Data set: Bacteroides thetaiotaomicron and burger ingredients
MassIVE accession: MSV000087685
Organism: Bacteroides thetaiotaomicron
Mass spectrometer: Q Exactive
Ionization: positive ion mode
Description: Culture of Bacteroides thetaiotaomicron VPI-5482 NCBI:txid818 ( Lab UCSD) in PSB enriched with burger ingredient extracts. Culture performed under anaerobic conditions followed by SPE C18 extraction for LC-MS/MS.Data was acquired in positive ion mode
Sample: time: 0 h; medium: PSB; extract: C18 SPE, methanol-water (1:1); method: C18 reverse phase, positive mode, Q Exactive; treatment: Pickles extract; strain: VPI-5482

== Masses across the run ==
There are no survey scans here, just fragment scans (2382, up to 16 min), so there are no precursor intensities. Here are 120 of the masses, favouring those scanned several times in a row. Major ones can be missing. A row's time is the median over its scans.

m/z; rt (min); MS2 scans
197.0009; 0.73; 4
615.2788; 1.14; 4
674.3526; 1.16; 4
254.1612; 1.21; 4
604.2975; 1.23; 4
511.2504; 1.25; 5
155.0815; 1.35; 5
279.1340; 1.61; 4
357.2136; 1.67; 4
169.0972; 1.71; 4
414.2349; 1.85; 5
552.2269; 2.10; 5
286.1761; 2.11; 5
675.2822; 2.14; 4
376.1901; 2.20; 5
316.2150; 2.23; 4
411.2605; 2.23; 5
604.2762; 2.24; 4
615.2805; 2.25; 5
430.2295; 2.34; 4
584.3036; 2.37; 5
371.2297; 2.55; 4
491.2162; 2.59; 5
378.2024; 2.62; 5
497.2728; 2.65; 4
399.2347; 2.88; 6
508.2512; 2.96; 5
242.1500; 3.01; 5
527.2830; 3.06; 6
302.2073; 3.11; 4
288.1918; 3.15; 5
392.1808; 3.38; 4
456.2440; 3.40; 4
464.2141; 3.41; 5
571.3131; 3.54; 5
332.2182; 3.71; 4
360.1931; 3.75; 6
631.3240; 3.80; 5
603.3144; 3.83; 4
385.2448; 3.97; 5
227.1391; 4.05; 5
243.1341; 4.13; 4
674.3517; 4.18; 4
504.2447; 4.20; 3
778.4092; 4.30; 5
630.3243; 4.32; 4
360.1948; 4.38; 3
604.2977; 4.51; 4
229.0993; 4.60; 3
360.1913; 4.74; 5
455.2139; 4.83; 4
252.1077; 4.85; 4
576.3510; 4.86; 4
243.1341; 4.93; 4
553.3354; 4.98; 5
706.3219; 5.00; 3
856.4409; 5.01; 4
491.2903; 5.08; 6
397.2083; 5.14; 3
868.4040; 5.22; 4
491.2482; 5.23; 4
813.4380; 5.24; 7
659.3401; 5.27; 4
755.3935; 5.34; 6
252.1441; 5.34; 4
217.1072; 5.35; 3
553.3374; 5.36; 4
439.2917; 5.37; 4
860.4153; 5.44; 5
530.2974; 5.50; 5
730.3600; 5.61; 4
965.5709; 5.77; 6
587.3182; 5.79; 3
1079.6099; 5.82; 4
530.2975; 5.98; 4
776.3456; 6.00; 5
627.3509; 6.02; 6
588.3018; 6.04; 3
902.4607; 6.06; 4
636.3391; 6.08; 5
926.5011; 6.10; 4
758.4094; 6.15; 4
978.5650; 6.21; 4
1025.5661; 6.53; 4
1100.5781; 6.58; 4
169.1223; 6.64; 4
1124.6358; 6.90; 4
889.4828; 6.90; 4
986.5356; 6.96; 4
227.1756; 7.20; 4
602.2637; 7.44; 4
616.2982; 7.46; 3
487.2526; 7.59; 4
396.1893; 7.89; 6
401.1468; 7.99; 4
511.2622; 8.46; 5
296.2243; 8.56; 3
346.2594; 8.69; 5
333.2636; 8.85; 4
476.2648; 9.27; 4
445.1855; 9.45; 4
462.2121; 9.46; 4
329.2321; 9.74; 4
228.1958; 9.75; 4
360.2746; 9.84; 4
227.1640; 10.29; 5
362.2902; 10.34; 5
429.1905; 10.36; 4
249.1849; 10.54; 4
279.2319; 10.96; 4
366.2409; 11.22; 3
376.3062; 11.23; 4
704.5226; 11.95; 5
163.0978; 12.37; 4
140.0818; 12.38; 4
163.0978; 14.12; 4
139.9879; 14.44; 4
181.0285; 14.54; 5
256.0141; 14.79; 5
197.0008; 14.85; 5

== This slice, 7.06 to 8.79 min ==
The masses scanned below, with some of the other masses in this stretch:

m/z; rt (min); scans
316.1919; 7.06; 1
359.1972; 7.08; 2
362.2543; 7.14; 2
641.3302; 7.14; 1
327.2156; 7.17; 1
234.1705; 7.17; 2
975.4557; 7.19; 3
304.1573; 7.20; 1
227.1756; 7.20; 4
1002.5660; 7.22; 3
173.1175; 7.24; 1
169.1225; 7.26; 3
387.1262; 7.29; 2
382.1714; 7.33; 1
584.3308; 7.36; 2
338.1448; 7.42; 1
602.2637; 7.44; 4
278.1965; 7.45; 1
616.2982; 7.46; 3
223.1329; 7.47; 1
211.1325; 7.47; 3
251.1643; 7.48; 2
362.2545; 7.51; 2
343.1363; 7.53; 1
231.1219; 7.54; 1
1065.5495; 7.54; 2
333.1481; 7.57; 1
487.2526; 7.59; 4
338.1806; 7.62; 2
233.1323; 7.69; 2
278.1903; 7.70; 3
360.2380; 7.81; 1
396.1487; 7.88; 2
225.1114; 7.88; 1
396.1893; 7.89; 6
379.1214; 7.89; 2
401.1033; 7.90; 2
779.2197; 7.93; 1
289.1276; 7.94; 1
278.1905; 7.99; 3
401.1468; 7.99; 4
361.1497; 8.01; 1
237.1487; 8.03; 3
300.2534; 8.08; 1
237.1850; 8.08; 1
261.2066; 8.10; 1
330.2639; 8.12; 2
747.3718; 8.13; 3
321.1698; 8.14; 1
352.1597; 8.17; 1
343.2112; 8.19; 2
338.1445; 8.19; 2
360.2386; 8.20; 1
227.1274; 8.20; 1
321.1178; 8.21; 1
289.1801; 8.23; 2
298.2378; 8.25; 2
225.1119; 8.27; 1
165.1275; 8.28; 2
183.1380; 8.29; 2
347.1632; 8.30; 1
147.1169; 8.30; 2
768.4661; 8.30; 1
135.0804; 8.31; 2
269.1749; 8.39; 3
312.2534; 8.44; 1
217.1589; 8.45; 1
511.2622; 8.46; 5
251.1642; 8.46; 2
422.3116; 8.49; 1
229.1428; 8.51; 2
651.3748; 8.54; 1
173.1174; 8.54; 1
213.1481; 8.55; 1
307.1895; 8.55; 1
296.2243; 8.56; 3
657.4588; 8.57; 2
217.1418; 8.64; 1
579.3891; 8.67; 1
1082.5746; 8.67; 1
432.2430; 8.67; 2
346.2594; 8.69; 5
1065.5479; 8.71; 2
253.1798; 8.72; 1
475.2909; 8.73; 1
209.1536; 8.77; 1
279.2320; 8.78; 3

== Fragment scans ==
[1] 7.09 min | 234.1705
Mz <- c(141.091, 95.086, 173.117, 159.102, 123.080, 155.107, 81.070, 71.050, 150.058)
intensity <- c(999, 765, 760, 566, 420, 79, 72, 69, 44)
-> C11H24NO4+; most likely C11H20O4 as [M+NH4]+. No structure assigned. Confidence 0.94.
Peak formulas, by exact mass:
  m/z 71.050 C4H7O+
  m/z 81.070 C6H9+
  m/z 95.086 C7H11+
  m/z 123.080 C8H11O+
  m/z 141.091 C8H13O2+
  m/z 155.107 C9H15O2+
  m/z 159.102 C8H15O3+ (loss of C3H9NO)
  m/z 173.117 C9H17O3+ (loss of C2H7NO)

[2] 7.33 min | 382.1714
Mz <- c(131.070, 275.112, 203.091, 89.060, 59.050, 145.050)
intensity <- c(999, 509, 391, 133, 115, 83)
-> C15H28NO10+; most likely C15H24O10 as [M+NH4]+. No structure assigned. Confidence 0.92. Likely class: Carboxylic acids and derivatives.
Peak formulas, by exact mass:
  m/z 59.050 C3H7O+
  m/z 89.060 C4H9O2+
  m/z 131.070 C6H11O3+
  m/z 145.050 C6H9O4+
  m/z 203.091 C9H15O5+
  m/z 275.112 C12H19O7+
Candidates for C15H24O10 [M+NH4]+, with the chance of each:
  CC(O)C(=O)OC(C)C(=O)OCCCOC(=O)C(C)OC(=O)C(C)O (35%)
  CC(COC(=O)C(C)OC(=O)C(C)O)OC(=O)C(C)OC(=O)C(C)O (in silico) (9%)
  none of these (56%)

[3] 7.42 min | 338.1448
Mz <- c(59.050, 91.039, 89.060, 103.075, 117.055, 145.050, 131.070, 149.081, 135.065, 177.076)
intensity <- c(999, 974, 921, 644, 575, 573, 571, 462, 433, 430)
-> Composition C13H24NO9+; not identified further. Confidence 0.98. Likely class: Carboxylic acids and derivatives.
Peak formulas, by exact mass:
  m/z 59.050 C3H7O+
  m/z 89.060 C4H9O2+
  m/z 91.039 C3H7O3+
  m/z 103.075 C5H11O2+
  m/z 117.055 C5H9O3+
  m/z 131.070 C6H11O3+
  m/z 135.065 C5H11O4+
  m/z 145.050 C6H9O4+
  m/z 149.081 C6H13O4+
  m/z 177.076 C7H13O5+

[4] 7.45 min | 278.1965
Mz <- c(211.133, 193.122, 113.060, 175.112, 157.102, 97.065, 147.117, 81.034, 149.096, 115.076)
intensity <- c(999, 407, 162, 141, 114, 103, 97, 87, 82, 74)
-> C13H28NO5+; most likely C13H24O5 as [M+NH4]+. No structure assigned. Confidence 0.95.
Peak formulas, by exact mass:
  m/z 81.034 C5H5O+
  m/z 97.065 C6H9O+
  m/z 113.060 C6H9O2+
  m/z 115.076 C6H11O2+
  m/z 147.117 C11H15+
  m/z 149.096 C10H13O+
  m/z 175.112 C12H15O+
  m/z 193.122 C12H17O2+
  m/z 211.133 C12H19O3+

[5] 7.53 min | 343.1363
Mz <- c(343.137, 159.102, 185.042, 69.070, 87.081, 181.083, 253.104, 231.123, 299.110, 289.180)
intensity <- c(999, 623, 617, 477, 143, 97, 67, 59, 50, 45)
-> C14H24NaO8+; most likely C14H24O8 as [M+Na]+. No structure assigned. Confidence 0.96.
Peak formulas, by exact mass:
  m/z 69.070 C5H9+
  m/z 87.081 C5H11O+
  m/z 159.102 C8H15O3+
  m/z 181.083 C8H14NaO3+
  m/z 185.042 C6H10NaO5+
  m/z 231.123 C11H19O5+
  m/z 253.104 C11H18NaO5+ (loss of C3H6O3)
  m/z 299.110 C12H20NaO7+ (loss of C2H4O)
  m/z 343.137 C14H24NaO8+ (precursor)

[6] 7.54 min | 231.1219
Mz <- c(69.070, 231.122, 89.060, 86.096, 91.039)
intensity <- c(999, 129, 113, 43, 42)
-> Composition C11H19O5+; not identified further. Confidence 0.99.
Peak formulas, by exact mass:
  m/z 69.070 C5H9+
  m/z 89.060 C4H9O2+
  m/z 91.039 C3H7O3+
  m/z 231.122 C11H19O5+ (precursor)

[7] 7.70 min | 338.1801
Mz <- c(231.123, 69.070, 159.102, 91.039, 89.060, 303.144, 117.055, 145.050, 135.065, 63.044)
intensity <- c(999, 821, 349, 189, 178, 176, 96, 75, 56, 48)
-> C14H28NO8+; most likely C14H24O8 as [M+NH4]+. No structure assigned. Confidence 0.99. Likely class: Peptidomimetics.
Peak formulas, by exact mass:
  m/z 63.044 C2H7O2+
  m/z 69.070 C5H9+
  m/z 89.060 C4H9O2+
  m/z 91.039 C3H7O3+
  m/z 117.055 C5H9O3+
  m/z 135.065 C5H11O4+
  m/z 145.050 C6H9O4+
  m/z 159.102 C8H15O3+
  m/z 231.123 C11H19O5+
  m/z 303.144 C14H23O7+ (loss of H2O + NH3)

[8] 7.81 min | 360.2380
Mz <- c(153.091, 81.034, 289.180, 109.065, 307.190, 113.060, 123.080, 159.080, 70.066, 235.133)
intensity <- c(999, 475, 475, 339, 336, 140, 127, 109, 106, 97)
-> C18H34NO6+; most likely C18H30O6 as [M+NH4]+. No structure assigned. Confidence 0.99.
Peak formulas, by exact mass:
  m/z 81.034 C5H5O+
  m/z 109.065 C7H9O+
  m/z 113.060 C6H9O2+
  m/z 123.080 C8H11O+
  m/z 153.091 C9H13O2+
  m/z 159.080 C11H11O+
  m/z 289.180 C18H25O3+
  m/z 307.190 C18H27O4+ (loss of 2 H2O + NH3)

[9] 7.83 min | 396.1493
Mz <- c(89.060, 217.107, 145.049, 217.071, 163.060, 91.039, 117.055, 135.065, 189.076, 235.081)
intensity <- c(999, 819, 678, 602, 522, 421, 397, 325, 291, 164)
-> Composition C15H26NO11+; not identified further. Confidence 0.92. Likely class: Carboxylic acids and derivatives.
Peak formulas, by exact mass:
  m/z 89.060 C4H9O2+
  m/z 91.039 C3H7O3+
  m/z 117.055 C5H9O3+
  m/z 135.065 C5H11O4+
  m/z 145.049 C6H9O4+
  m/z 163.060 C6H11O5+
  m/z 189.076 C8H13O5+
  m/z 217.071 C9H13O6+
  m/z 217.107 C10H17O5+
  m/z 235.081 C9H15O7+

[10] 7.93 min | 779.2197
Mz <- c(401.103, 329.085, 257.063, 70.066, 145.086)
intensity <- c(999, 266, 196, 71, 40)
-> Ion formula probably C30H44NaO22+. Confidence 0.78.
Peak formulas, by exact mass:
  m/z 145.086 C7H13O3+
  m/z 257.063 C9H14NaO7+
  m/z 329.085 C12H18NaO9+
  m/z 401.103 C24H17O6+

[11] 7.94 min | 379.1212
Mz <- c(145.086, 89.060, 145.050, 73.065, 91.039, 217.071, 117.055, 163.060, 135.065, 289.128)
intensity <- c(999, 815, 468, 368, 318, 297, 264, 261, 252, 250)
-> Candidate ion formulas, none certain: C13H24NaO11+, score 0.53; C19H23O6S+, score 0.42. Top candidate: [M+Na]+ of C13H24O11. Under C13H24NaO11+: fragments: 217.071 C9H13O6+, 163.060 C6H11O5+, 145.086 C7H13O3+, 145.050 C6H9O4+, 135.065 C5H11O4+, 117.055 C5H9O3+, 91.039 C3H7O3+, 89.060 C4H9O2+, 73.065 C4H9O+. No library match.

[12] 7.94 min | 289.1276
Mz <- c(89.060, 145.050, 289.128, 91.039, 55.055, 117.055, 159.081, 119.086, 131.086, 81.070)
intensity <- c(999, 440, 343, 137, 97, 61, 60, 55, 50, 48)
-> Ion formula probably C13H21O7+. Confidence 0.75.
Peak formulas, by exact mass:
  m/z 55.055 C4H7+
  m/z 81.070 C6H9+
  m/z 89.060 C4H9O2+
  m/z 91.039 C3H7O3+
  m/z 117.055 C5H9O3+
  m/z 119.086 C9H11+
  m/z 131.086 C10H11+
  m/z 145.050 C6H9O4+
  m/z 159.081 C11H11O+
  m/z 289.128 C13H21O7+ (precursor)

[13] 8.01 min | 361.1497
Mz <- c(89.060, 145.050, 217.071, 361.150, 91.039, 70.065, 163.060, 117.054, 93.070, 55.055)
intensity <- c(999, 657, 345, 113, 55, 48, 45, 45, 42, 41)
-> Ion formula probably C16H25O9+. Confidence 0.60.
Peak formulas, by exact mass:
  m/z 55.055 C4H7+
  m/z 89.060 C4H9O2+
  m/z 91.039 C3H7O3+
  m/z 93.070 C7H9+
  m/z 117.054 C5H9O3+
  m/z 145.050 C6H9O4+
  m/z 163.060 C6H11O5+
  m/z 217.071 C9H13O6+
  m/z 361.150 C16H25O9+ (precursor)

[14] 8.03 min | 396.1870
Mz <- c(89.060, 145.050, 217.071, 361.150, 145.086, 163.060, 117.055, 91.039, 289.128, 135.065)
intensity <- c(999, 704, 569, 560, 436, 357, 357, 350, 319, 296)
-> C16H30NO10+; most likely C16H26O10 as [M+NH4]+. No structure assigned. Confidence 0.76. Likely class: Carboxylic acids and derivatives.
Peak formulas, by exact mass:
  m/z 89.060 C4H9O2+
  m/z 91.039 C3H7O3+
  m/z 117.055 C5H9O3+
  m/z 135.065 C5H11O4+
  m/z 145.050 C6H9O4+
  m/z 145.086 C7H13O3+
  m/z 163.060 C6H11O5+
  m/z 217.071 C9H13O6+
  m/z 289.128 C13H21O7+
  m/z 361.150 C16H25O9+ (loss of H2O + NH3)
Candidates for C16H26O10 [M+NH4]+, with the chance of each:
  CC(O)C(=O)OC(C)C(=O)OC(C)C(=O)OC(C)C(=O)OC(C)C(C)O (in silico) (18%)
  none of these (82%)

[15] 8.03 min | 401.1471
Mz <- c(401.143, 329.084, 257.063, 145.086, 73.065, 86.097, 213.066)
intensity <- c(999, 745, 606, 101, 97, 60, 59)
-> Small ions: 145.086 C7H13O3+, 86.097 C5H12N+, 73.065 C4H9O+. Formula: undetermined. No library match.

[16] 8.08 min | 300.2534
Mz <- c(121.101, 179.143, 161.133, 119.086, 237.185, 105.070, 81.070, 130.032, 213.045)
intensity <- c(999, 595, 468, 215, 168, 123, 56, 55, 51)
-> C17H34NO3+; most likely C17H30O3 as [M+NH4]+. No structure assigned. Confidence 0.79.
Peak formulas, by exact mass:
  m/z 81.070 C6H9+
  m/z 105.070 C8H9+
  m/z 119.086 C9H11+
  m/z 121.101 C9H13+
  m/z 161.133 C12H17+
  m/z 237.185 C15H25O2+

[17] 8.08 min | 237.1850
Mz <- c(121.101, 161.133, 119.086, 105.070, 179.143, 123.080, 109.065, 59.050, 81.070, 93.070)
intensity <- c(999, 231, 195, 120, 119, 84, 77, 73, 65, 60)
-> Composition C15H25O2+; not identified further. Confidence 1.00.
Peak formulas, by exact mass:
  m/z 59.050 C3H7O+
  m/z 81.070 C6H9+
  m/z 93.070 C7H9+
  m/z 105.070 C8H9+
  m/z 109.065 C7H9O+
  m/z 119.086 C9H11+
  m/z 121.101 C9H13+
  m/z 123.080 C8H11O+
  m/z 161.133 C12H17+ (loss of C3H8O2)
  m/z 179.143 C12H19O+ (loss of C3H6O)

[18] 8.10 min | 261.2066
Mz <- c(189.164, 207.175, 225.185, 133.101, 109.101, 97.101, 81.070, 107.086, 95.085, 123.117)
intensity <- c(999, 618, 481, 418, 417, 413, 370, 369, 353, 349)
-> Level 3: related to the [M+H-H2O]+ ion of a known compound, CC1CCC2(CO)C(C(=O)O)=CCCC2C1(C)CCC(CO)CCO, with -C6H4 (-76.0313 Da). Ion formula C14H29O4+. The scaffold is a hypothesis.
Peak formulas, by exact mass:
  m/z 81.070 C6H9+
  m/z 95.085 C7H11+
  m/z 97.101 C7H13+
  m/z 107.086 C8H11+
  m/z 109.101 C8H13+
  m/z 123.117 C9H15+
  m/z 133.101 C10H13+
  m/z 189.164 C14H21+
  m/z 207.175 C14H23O+ (loss of 3 H2O)
  m/z 225.185 C14H25O2+ (loss of 2 H2O)

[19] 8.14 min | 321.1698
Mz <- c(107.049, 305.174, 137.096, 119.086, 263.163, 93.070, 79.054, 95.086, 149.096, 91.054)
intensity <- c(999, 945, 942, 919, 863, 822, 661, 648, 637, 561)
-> Composition C18H25O5+; not identified further. Confidence 0.94.
Peak formulas, by exact mass:
  m/z 79.054 C6H7+
  m/z 91.054 C7H7+
  m/z 93.070 C7H9+
  m/z 95.086 C7H11+
  m/z 107.049 C7H7O+
  m/z 119.086 C9H11+
  m/z 137.096 C9H13O+
  m/z 149.096 C10H13O+
  m/z 263.163 C16H23O3+ (loss of C2H2O2)

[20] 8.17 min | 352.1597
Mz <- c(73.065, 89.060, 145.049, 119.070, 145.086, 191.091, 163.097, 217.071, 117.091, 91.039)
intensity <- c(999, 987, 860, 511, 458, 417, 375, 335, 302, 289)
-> C14H26NO9+; most likely C14H22O9 as [M+NH4]+. No structure assigned. Confidence 0.76. Likely class: Carboxylic acids and derivatives.
Peak formulas, by exact mass:
  m/z 73.065 C4H9O+
  m/z 89.060 C4H9O2+
  m/z 91.039 C3H7O3+
  m/z 117.091 C6H13O2+
  m/z 119.070 C5H11O3+
  m/z 145.049 C6H9O4+
  m/z 145.086 C7H13O3+
  m/z 163.097 C7H15O4+
  m/z 191.091 C8H15O5+
  m/z 217.071 C9H13O6+
Candidates for C14H22O9 [M+NH4]+, with the chance of each:
  CCOC(=O)C(C)OC(=O)C(C)OC(=O)C(C)OC(=O)C(C)O (28%)
  CCOC(C)C(=O)OC(C)C(=O)OC(C)C(=O)OC(C)C(=O)O (in silico) (6%)
  none of these (66%)

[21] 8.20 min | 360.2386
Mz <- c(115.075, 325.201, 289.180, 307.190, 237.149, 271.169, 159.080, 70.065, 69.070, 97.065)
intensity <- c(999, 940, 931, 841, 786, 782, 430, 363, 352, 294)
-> Composition C18H34NO6+; not identified further. Confidence 1.00.
Peak formulas, by exact mass:
  m/z 69.070 C5H9+
  m/z 97.065 C6H9O+
  m/z 115.075 C6H11O2+
  m/z 159.080 C11H11O+
  m/z 271.169 C18H23O2+
  m/z 289.180 C18H25O3+
  m/z 307.190 C18H27O4+ (loss of 2 H2O + NH3)
  m/z 325.201 C18H29O5+ (loss of H2O + NH3)

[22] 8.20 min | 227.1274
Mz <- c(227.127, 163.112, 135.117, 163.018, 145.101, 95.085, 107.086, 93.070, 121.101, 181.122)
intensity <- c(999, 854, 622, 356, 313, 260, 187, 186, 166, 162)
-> C12H19O4+; most likely C12H18O4 as [M+H]+. No structure assigned. Confidence 0.90.
Peak formulas, by exact mass:
  m/z 93.070 C7H9+
  m/z 95.085 C7H11+
  m/z 107.086 C8H11+
  m/z 121.101 C9H13+
  m/z 135.117 C10H15+ (loss of C2H4O4)
  m/z 145.101 C11H13+
  m/z 163.112 C11H15O+ (loss of CH2O2 + H2O)
  m/z 181.122 C11H17O2+ (loss of CH2O2)
  m/z 227.127 C12H19O4+ (precursor)

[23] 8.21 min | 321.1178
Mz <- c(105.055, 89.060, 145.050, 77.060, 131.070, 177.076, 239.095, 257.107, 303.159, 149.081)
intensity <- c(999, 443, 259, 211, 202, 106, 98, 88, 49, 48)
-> Ion formula probably C13H21O9+. Confidence 0.57.
Peak formulas, by exact mass:
  m/z 77.060 C3H9O2+
  m/z 89.060 C4H9O2+
  m/z 105.055 C4H9O3+
  m/z 131.070 C6H11O3+
  m/z 145.050 C6H9O4+
  m/z 149.081 C6H13O4+
  m/z 177.076 C7H13O5+
Candidates for C13H20O9 [M+H]+, with the chance of each:
  COC(=O)C(C)OC(=O)C(C)OC(=O)C(C)OC(=O)C(C)O (in silico) (13%)
  none of these (87%)

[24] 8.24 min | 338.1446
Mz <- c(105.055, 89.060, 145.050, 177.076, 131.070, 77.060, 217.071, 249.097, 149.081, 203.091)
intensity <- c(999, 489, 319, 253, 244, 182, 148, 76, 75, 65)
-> C13H24NO9+; most likely C13H20O9 as [M+NH4]+. No structure assigned. Confidence 0.72.
Peak formulas, by exact mass:
  m/z 77.060 C3H9O2+
  m/z 89.060 C4H9O2+
  m/z 105.055 C4H9O3+
  m/z 131.070 C6H11O3+
  m/z 145.050 C6H9O4+
  m/z 149.081 C6H13O4+
  m/z 177.076 C7H13O5+
  m/z 203.091 C9H15O5+
  m/z 217.071 C9H13O6+
  m/z 249.097 C10H17O7+ (loss of C3H7NO2)
Candidates for C13H20O9 [M+NH4]+, with the chance of each:
  COC(C)C(=O)OC(C)C(=O)OC(C)C(=O)OC(C)C(=O)O (18%)
  COC(=O)C(C)OC(=O)C(C)OC(=O)C(C)OC(=O)C(C)O (in silico) (13%)
  none of these (69%)

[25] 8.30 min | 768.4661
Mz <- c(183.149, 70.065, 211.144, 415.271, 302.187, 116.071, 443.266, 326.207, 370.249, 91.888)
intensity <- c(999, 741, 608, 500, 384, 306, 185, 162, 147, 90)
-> Small ions: 116.071 C5H10NO2+, 70.065 C4H8N+. Commonly read as 70.065 (proline immonium), though other structures fit. Formula: undetermined. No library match.

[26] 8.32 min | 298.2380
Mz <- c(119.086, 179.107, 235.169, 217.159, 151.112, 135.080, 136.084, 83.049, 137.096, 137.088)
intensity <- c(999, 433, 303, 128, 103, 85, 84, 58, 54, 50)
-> Ion formula probably C17H32NO3+. Another ion of the same compound would help confirm this. Confidence 0.60.
Peak formulas, by exact mass:
  m/z 83.049 C5H7O+
  m/z 119.086 C9H11+
  m/z 135.080 C9H11O+
  m/z 137.096 C9H13O+
  m/z 151.112 C10H15O+
  m/z 217.159 C15H21O+
  m/z 235.169 C15H23O2+

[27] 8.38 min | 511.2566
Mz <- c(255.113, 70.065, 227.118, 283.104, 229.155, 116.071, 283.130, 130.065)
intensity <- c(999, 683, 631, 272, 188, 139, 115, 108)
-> Small ions: 130.065 C9H8N+, 116.071 C5H10NO2+, 70.065 C4H8N+. Commonly read as 70.065 (proline immonium), though other structures fit. Formula: undetermined. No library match.

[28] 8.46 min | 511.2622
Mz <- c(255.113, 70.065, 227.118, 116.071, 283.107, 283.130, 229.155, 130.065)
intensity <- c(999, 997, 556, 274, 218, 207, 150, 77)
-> Small ions: 130.065 C9H8N+, 116.071 C5H10NO2+, 70.065 C4H8N+. Commonly read as 70.065 (proline immonium), though other structures fit. Formula: undetermined. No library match.

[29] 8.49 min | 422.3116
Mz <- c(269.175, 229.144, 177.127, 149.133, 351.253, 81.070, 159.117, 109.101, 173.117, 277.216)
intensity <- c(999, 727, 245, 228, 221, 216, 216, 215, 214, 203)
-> Ion formula probably C21H44NO7+. Confidence 0.90.
Peak formulas, by exact mass:
  m/z 81.070 C6H9+
  m/z 109.101 C8H13+
  m/z 149.133 C11H17+
  m/z 159.117 C12H15+
  m/z 173.117 C9H17O3+
  m/z 177.127 C12H17O+
  m/z 229.144 C12H21O4+
  m/z 277.216 C18H29O2+
  m/z 351.253 C21H35O4+

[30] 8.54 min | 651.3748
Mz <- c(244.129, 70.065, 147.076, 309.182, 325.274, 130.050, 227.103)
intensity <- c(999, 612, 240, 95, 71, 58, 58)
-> Small ions: 147.076 C5H11N2O3+, 130.050 C5H8NO3+, 70.065 C4H8N+. Commonly read as 70.065 (proline immonium), though other structures fit. Candidate ion formulas, none certain: C36H51N4O7+, score 0.12. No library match.

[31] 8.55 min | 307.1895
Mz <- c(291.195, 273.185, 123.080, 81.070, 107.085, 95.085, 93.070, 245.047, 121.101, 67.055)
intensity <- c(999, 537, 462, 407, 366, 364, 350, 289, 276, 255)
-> Composition C18H27O4+; not identified further. Confidence 0.96.
Peak formulas, by exact mass:
  m/z 67.055 C5H7+
  m/z 81.070 C6H9+
  m/z 93.070 C7H9+
  m/z 95.085 C7H11+
  m/z 107.085 C8H11+
  m/z 121.101 C9H13+
  m/z 123.080 C8H11O+

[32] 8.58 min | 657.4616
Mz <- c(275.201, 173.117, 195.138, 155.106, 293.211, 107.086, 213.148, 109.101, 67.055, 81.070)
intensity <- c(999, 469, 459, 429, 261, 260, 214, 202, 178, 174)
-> Small ions: 173.117 C9H17O3+, 155.106 C9H15O2+, 109.101 C8H13+, 107.086 C8H11+, 81.070 C6H9+, 67.055 C5H7+. Candidate ion formulas, none certain: C42H61N2O4+, score 0.24. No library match.

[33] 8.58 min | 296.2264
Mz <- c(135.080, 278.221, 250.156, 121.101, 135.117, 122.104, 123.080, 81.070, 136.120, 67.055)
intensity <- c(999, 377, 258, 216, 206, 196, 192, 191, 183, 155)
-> Small ions: 81.070 C6H9+, 67.055 C5H7+. Formula: undetermined. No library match.

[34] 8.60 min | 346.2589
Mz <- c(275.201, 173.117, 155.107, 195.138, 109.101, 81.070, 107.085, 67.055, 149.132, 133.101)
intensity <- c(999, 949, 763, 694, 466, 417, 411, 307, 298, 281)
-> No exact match. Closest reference: FA 18:1;O3 ([M+NH4]+ 348.2744), shifted by -2.0157 (-H2). Ion C18H36NO5+, neutral C18H32O5. The link is tentative.
Peak formulas, by exact mass:
  m/z 107.085 C8H11+
  m/z 109.101 C8H13+
  m/z 133.101 C10H13+
  m/z 149.132 C11H17+
  m/z 155.107 C9H15O2+
  m/z 173.117 C9H17O3+
  m/z 275.201 C18H27O2+

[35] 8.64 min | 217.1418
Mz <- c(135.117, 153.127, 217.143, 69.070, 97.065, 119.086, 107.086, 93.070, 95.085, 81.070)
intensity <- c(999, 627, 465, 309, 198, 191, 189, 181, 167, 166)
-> Small ions: 153.127 C10H17O+, 97.065 C6H9O+, 95.085 C7H11+, 81.070 C6H9+, 69.070 C5H9+. Formula: undetermined. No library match.

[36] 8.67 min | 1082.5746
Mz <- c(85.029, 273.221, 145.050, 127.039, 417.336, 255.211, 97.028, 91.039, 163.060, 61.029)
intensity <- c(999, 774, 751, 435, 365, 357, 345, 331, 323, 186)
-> [M+NH4]+ of C51H84O23; a weak lead is CC1CCC2(OC1)OC1CC3C4CCC5CC(OC6OC(CO)C(OC7OC(COC8OC(CO)C(O)C(O)C8O)C(O)C(O)C7OC7OC(CO)C(O)C(O)C7O)C(O)C6O)CCC5(C)C4CCC3(C)C1C2C or something close to it. Confidence 0.53. Likely class: Steroids and steroid derivatives.
Peak formulas, by exact mass:
  m/z 61.029 C2H5O2+
  m/z 85.029 C4H5O2+
  m/z 91.039 C3H7O3+
  m/z 97.028 C5H5O2+
  m/z 127.039 C6H7O3+
  m/z 145.050 C6H9O4+
  m/z 163.060 C6H11O5+
  m/z 255.211 C19H27+
  m/z 273.221 C19H29O+
  m/z 417.336 C27H45O3+

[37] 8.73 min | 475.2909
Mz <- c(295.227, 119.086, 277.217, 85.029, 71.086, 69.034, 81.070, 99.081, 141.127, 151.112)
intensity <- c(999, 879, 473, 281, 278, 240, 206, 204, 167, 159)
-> Ion formula probably C24H43O9+. Confidence 0.76.
Peak formulas, by exact mass:
  m/z 69.034 C4H5O+
  m/z 71.086 C5H11+
  m/z 81.070 C6H9+
  m/z 85.029 C4H5O2+
  m/z 99.081 C6H11O+
  m/z 119.086 C9H11+
  m/z 141.127 C9H17O+
  m/z 151.112 C10H15O+
  m/z 277.217 C18H29O2+
  m/z 295.227 C18H31O3+

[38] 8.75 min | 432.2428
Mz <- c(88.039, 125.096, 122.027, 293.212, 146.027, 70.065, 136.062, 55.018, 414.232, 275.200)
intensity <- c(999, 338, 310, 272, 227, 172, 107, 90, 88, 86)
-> Ion formula probably C21H38NO6S+. Confidence 0.74.
Peak formulas, by exact mass:
  m/z 55.018 C3H3O+
  m/z 70.065 C4H8N+
  m/z 88.039 C3H6NO2+
  m/z 122.027 C3H8NO2S+
  m/z 125.096 C8H13O+
  m/z 146.027 C5H8NO2S+
  m/z 275.200 C18H27O2+
  m/z 293.212 C18H29O3+
  m/z 414.232 C21H36NO5S+ (loss of H2O)

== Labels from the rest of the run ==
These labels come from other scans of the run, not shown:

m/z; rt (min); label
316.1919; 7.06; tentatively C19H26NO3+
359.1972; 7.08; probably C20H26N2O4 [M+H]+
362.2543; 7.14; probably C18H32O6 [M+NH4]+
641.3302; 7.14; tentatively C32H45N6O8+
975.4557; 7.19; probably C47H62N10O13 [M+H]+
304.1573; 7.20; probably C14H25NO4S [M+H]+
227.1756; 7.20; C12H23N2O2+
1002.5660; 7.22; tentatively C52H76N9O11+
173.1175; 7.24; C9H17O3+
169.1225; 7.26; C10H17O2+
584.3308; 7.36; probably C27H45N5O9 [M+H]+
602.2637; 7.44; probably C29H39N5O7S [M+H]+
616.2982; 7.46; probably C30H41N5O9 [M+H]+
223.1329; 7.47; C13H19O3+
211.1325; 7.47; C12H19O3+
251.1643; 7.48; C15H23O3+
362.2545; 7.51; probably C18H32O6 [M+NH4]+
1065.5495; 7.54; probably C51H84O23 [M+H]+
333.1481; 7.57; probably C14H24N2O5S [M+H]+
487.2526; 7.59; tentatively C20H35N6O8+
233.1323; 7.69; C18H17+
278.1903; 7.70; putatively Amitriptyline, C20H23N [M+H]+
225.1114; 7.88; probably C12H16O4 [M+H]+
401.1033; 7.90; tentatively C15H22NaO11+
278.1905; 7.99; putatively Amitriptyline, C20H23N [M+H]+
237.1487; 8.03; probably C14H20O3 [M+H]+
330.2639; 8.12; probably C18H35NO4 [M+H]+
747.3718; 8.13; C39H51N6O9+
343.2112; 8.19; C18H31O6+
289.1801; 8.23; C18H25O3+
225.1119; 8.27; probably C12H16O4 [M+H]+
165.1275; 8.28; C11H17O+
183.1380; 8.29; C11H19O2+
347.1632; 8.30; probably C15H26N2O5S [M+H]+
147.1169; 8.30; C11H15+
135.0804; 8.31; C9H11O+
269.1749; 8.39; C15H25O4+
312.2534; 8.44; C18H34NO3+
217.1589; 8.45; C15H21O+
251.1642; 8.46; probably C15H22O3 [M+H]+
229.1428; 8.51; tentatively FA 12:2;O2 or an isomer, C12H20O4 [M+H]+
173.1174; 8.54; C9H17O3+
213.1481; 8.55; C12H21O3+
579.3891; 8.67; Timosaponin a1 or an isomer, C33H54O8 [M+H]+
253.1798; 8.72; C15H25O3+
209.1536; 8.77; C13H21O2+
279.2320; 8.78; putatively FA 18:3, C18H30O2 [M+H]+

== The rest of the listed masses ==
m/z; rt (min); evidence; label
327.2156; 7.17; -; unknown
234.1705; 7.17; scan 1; probably C11H20O4 [M+NH4]+
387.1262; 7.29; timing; probably [M+Na]+ of the molecule that gives 382.1714 (C15H24O10)
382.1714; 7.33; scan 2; probably C15H24O10 [M+NH4]+
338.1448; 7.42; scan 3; C13H24NO9+
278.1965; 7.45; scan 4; probably C13H24O5 [M+NH4]+
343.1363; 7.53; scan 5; probably C14H24O8 [M+Na]+
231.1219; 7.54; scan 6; C11H19O5+
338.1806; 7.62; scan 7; probably C14H24O8 [M+NH4]+
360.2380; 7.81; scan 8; probably C18H30O6 [M+NH4]+
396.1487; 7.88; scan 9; C15H26NO11+
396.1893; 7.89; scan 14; probably C16H26O10 [M+NH4]+
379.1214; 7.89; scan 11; unknown
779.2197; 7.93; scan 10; tentatively C30H44NaO22+
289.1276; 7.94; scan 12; tentatively C13H21O7+
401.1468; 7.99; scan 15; unknown
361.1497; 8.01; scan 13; tentatively C16H25O9+
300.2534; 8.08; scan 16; probably C17H30O3 [M+NH4]+
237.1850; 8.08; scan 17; C15H25O2+
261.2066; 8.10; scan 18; C14H29O4+
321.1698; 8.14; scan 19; C18H25O5+
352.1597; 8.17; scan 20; probably C14H22O9 [M+NH4]+
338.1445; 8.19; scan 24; probably C13H20O9 [M+NH4]+
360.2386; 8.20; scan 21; C18H34NO6+
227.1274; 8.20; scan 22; probably C12H18O4 [M+H]+
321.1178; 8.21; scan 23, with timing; probably [M+H]+ of the molecule that gives 338.1445 (C13H20O9)
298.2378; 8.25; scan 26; tentatively C17H32NO3+
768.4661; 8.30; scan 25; unknown
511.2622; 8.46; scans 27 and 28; unknown
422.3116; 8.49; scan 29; tentatively C21H44NO7+
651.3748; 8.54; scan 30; unknown
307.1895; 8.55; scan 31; C18H27O4+
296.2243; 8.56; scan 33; unknown
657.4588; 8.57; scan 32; unknown
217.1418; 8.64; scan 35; unknown
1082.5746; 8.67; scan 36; tentatively CC1CCC2(OC1)OC1CC3C4CCC5CC(OC6OC(CO)C(OC7OC(COC8OC(CO)C(O)C(O)C8O)C(O)C(O)C7OC7OC(CO)C(O)C(O)C7O)C(O)C6O)CCC5(C)C4CCC3(C)C1C2C or an isomer, C51H84O23 [M+NH4]+
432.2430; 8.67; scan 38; tentatively C21H38NO6S+
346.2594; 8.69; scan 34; probably C18H32O5 [M+NH4]+
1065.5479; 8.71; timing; probably [M+H]+ of the molecule that gives 1082.5746 (C51H84O23)
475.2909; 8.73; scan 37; tentatively C24H43O9+

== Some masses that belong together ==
- At 7.33 min, 2 masses probably come from one molecule, C15H24O10: 382.1714 [M+NH4]+ and 387.1262 [M+Na]+.
- At 8.19 min, 2 masses probably come from one molecule, C13H20O9: 338.1445 [M+NH4]+ and 321.1178 [M+H]+.
- At 8.67 min, 2 masses probably come from one molecule, tentatively CC1CCC2(OC1)OC1CC3C4CCC5CC(OC6OC(CO)C(OC7OC(COC8OC(CO)C(O)C(O)C8O)C(O)C(O)C7OC7OC(CO)C(O)C(O)C7O)C(O)C6O)CCC5(C)C4CCC3(C)C1C2C or an isomer (C51H84O23): 1082.5746 [M+NH4]+ and 1065.5479 [M+H]+.